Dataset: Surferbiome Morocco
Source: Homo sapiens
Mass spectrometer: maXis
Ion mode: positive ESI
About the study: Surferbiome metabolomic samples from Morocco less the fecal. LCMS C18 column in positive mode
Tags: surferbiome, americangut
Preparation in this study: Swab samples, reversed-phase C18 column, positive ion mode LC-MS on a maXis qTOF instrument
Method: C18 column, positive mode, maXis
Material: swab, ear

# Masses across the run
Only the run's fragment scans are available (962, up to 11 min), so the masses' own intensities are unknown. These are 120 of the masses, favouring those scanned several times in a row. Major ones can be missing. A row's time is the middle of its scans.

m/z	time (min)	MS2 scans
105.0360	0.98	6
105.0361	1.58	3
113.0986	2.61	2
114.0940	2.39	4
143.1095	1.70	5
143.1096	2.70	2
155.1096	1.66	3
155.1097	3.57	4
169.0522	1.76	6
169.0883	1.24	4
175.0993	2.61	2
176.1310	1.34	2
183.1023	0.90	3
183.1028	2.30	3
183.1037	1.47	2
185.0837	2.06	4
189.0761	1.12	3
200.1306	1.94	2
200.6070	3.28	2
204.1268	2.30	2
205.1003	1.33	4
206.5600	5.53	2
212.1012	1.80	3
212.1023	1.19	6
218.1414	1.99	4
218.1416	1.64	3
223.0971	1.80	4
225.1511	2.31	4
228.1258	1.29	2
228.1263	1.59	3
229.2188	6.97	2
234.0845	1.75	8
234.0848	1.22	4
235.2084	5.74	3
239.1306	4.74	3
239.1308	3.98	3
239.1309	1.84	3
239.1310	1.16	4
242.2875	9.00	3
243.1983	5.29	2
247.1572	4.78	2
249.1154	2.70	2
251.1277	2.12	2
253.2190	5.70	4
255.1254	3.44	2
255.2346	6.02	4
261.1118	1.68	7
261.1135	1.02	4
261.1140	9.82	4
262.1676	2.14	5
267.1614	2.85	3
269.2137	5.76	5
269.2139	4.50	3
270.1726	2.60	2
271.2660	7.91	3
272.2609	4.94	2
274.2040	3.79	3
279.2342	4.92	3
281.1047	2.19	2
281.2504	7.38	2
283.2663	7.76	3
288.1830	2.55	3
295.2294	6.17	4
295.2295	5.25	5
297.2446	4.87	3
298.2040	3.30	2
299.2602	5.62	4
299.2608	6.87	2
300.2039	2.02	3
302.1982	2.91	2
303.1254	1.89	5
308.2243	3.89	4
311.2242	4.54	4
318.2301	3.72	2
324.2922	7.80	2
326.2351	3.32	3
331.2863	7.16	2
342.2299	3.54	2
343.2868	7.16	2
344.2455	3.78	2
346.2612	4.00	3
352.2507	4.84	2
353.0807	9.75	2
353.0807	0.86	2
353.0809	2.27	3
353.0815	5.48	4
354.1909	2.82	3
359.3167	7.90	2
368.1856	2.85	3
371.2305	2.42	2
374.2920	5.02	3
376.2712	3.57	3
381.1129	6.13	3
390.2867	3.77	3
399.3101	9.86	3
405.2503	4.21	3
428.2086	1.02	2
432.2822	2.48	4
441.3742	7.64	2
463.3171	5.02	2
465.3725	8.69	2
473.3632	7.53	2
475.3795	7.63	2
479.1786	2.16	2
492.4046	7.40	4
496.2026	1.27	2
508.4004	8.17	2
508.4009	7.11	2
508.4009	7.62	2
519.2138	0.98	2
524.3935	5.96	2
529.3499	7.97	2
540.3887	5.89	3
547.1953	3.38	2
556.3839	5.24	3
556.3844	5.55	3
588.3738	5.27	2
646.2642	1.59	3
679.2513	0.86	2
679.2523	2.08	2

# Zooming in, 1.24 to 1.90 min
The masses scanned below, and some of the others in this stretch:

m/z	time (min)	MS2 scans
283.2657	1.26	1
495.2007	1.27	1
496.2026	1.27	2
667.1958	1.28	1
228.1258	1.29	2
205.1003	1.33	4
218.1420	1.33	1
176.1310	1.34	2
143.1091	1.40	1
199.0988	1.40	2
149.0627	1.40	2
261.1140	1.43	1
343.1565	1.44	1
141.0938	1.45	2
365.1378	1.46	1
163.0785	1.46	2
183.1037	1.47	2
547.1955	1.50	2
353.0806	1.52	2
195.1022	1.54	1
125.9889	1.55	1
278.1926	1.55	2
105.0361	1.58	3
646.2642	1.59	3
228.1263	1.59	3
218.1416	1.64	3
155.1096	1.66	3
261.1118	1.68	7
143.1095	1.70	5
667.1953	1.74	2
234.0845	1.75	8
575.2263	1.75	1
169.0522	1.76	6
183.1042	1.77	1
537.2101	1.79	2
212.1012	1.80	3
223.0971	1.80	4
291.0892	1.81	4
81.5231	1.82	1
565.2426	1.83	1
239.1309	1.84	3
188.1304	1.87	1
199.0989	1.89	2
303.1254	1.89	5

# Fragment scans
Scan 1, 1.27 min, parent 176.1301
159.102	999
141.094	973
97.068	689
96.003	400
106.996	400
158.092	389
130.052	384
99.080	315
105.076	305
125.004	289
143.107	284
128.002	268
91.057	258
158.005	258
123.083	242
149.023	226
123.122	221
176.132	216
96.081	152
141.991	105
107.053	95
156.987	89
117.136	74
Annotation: Best ion formula, uncertain: C8H18NO3+. Some main peaks are unassigned, so the spectrum may be mixed.

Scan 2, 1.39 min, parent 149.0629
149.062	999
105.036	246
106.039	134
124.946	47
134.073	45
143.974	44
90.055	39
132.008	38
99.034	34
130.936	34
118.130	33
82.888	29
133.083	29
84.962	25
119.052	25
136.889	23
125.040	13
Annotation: Precursor loses CH2O to 119.052.

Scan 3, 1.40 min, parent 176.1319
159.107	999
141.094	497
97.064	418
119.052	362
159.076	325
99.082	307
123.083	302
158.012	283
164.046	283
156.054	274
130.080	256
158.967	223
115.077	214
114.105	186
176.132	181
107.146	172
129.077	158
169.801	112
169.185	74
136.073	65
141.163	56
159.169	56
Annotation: Precursor loses NH3 to 159.107, H2O + NH3 to 141.094. Fragments with one fitting formula: 141.163 C10H21+.

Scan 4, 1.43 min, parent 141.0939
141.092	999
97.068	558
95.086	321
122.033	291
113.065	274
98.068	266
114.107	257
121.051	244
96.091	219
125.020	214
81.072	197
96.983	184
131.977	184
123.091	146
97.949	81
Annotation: Precursor loses C2H4O2 to 81.072. Fragments with one fitting formula: 81.072 C6H9+.

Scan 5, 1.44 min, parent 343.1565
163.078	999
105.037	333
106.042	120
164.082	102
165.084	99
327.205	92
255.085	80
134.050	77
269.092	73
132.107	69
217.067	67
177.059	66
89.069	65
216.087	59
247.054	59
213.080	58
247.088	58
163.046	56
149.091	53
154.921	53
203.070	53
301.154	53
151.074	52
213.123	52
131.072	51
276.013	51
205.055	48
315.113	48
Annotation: [M+H]+ of C20H22O5; best candidate, uncertain: Di(propylene glycol) dibenzoate, CC(COCC(C)OC(=O)c1ccccc1)OC(=O)c1ccccc1. Confidence 0.54. Class: Benzene and substituted derivatives.
Ranked candidates for C20H22O5 [M+H]+: Di(propylene glycol) dibenzoate, CC(COCC(C)OC(=O)c1ccccc1)OC(=O)c1ccccc1, p=54%; 3-(3-benzoyloxypropoxy)propyl benzoate, O=C(OCCCOCCCOC(=O)c1ccccc1)c1ccccc1, p=7%; 2-(2-benzoyloxypropoxy)propyl benzoate, CC(COC(=O)c1ccccc1)OCC(C)OC(=O)c1ccccc1, p=6%; something else, p=33%
Assigned peaks: 255.085: C19H11O+; 203.070: C12H11O3+; 163.078: C10H11O2+; 131.072: C6H11O3+

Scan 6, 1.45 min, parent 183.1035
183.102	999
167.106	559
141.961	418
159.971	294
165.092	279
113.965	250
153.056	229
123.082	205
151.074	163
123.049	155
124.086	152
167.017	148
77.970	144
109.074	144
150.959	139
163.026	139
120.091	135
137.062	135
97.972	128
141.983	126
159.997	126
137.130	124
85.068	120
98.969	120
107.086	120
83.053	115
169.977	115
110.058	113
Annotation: Best ion formula, uncertain: C10H15O3+. May be an in-source fragment. Some main peaks are unassigned, so the spectrum may be mixed.

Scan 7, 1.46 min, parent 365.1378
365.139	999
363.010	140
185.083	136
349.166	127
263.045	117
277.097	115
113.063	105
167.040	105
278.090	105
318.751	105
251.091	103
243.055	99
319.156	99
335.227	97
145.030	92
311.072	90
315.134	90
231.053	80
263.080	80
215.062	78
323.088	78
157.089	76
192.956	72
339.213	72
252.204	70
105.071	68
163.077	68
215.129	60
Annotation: The ion is C20H22NaO5+. Another ion of the same compound would help confirm this.

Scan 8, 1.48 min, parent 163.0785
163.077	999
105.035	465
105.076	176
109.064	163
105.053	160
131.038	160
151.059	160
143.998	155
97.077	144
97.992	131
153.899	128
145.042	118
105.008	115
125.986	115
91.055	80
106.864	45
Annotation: No annotation.

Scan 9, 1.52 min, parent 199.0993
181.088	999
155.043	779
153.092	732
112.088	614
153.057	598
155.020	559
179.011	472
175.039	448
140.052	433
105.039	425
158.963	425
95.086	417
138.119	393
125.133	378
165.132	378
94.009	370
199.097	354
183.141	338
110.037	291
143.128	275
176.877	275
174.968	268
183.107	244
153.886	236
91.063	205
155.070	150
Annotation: Best ion formula, uncertain: C10H15O4+. A better scan would help confirm this. Some main peaks are unassigned, so the spectrum may be mixed.

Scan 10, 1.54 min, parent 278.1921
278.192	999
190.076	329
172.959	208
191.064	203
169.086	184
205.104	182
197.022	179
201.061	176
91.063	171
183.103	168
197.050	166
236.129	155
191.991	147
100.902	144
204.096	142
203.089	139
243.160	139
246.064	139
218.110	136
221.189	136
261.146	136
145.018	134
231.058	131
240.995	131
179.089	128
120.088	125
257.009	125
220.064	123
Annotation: Best ion formula, uncertain: C20H24N+. A better scan would help confirm this. Some main peaks are unassigned, so the spectrum may be mixed.

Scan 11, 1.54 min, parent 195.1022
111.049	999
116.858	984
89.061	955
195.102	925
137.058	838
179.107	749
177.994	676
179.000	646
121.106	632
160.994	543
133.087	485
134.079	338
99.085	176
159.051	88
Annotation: Best ion formula, uncertain: C11H15O3+. A better scan would help confirm this.

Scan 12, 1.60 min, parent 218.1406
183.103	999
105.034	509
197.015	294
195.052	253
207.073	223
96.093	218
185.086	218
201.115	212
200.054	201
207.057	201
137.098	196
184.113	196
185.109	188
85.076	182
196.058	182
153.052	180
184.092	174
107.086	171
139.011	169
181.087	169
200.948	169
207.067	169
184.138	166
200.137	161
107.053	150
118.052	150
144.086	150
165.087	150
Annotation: The ion is C10H20NO4+. Some main peaks are unassigned, so the spectrum may be mixed.

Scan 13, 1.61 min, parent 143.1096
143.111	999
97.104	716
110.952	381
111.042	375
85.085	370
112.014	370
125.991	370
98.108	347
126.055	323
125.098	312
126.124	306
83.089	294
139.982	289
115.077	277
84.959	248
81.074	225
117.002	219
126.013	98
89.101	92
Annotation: Precursor loses H2O to 125.098, C2H4 to 115.077, CH2O2 to 97.104, C2H4O2 to 83.089.

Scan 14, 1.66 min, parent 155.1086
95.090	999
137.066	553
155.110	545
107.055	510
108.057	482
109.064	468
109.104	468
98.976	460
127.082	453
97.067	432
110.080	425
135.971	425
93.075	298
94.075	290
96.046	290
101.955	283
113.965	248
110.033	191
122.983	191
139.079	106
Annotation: Precursor loses CH2O2 to 109.104. Fragments with one fitting formula: 109.104 C8H13+.

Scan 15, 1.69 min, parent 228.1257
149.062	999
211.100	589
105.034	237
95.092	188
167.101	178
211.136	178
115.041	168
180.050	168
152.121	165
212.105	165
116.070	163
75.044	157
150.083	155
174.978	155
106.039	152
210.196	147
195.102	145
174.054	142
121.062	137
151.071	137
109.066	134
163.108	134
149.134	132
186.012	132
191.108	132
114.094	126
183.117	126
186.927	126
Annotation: Best ion formula, uncertain: C11H18NO4+. A better scan would help confirm this.

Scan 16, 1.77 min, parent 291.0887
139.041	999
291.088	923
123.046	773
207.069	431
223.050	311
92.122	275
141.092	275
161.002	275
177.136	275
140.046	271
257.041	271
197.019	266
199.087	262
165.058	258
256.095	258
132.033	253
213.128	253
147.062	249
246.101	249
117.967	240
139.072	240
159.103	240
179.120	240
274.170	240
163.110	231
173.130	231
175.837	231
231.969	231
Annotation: Ion C15H15O6+, likely [M+H]+ of C15H14O6; structure open. Some main peaks are unassigned, so the spectrum may be mixed.

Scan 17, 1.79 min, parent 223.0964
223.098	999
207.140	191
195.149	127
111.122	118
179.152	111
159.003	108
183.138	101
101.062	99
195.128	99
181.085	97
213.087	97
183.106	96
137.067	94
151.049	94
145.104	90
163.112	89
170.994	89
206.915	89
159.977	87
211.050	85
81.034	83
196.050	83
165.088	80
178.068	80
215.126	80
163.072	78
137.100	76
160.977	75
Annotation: The ion is C10H16NaO4+. Another ion of the same compound would help confirm this.

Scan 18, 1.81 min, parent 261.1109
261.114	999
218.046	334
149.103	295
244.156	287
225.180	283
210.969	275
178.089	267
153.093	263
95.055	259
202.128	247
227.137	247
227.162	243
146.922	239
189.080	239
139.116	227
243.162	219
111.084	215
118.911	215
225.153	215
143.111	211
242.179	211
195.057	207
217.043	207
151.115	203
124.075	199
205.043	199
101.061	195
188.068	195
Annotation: Best ion formula, uncertain: C13H18NaO4+. Another ion of the same compound would help confirm this. Some main peaks are unassigned, so the spectrum may be mixed.

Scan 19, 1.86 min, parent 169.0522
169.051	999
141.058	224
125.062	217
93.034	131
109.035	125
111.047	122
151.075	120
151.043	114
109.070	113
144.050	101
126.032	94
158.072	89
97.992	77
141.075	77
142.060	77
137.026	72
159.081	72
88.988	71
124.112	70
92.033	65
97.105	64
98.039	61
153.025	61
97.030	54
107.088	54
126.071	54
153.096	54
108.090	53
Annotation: Best ion formula, uncertain: C8H9O4+. A better scan would help confirm this.

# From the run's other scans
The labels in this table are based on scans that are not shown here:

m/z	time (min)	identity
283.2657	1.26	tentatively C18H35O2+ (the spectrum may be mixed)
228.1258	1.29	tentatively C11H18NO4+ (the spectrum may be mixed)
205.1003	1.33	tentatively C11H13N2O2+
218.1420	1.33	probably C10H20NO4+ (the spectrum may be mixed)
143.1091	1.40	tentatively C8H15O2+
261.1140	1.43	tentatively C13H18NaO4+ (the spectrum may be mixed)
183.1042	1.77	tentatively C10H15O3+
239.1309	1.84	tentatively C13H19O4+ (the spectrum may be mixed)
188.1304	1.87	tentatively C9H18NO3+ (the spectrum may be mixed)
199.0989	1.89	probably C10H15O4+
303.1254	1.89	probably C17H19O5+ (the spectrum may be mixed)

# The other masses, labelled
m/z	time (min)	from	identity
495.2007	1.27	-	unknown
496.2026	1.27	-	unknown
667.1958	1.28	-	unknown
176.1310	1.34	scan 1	tentatively C8H18NO3+ (the spectrum may be mixed)
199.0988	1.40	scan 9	tentatively C10H15O4+ (the spectrum may be mixed)
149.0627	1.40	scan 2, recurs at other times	unknown (perhaps background, or a peak's tail)
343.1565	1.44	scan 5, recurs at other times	tentatively Di(propylene glycol) dibenzoate, C20H22O5 [M+H]+, usually a lab contaminant (perhaps background, or a peak's tail)
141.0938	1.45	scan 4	unknown
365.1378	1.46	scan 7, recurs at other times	probably C20H22NaO5+ (perhaps background, or a peak's tail)
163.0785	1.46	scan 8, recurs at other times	unknown (perhaps background, or a peak's tail)
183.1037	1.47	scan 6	tentatively C10H15O3+ (the spectrum may be mixed)
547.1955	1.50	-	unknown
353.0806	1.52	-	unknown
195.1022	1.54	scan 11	tentatively C11H15O3+
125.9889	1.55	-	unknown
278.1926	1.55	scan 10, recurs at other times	tentatively C20H24N+ (the spectrum may be mixed) (perhaps background, or a peak's tail)
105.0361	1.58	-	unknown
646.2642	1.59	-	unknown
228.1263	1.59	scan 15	tentatively C11H18NO4+
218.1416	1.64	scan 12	probably C10H20NO4+ (the spectrum may be mixed)
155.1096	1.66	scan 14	unknown
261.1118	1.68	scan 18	tentatively C13H18NaO4+ (the spectrum may be mixed)
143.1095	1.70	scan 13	unknown
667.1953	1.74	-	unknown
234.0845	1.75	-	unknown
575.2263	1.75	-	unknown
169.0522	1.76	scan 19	tentatively C8H9O4+
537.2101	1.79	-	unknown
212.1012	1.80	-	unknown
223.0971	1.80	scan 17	probably C10H16NaO4+
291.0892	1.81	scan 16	probably C15H14O6 [M+H]+ (the spectrum may be mixed)
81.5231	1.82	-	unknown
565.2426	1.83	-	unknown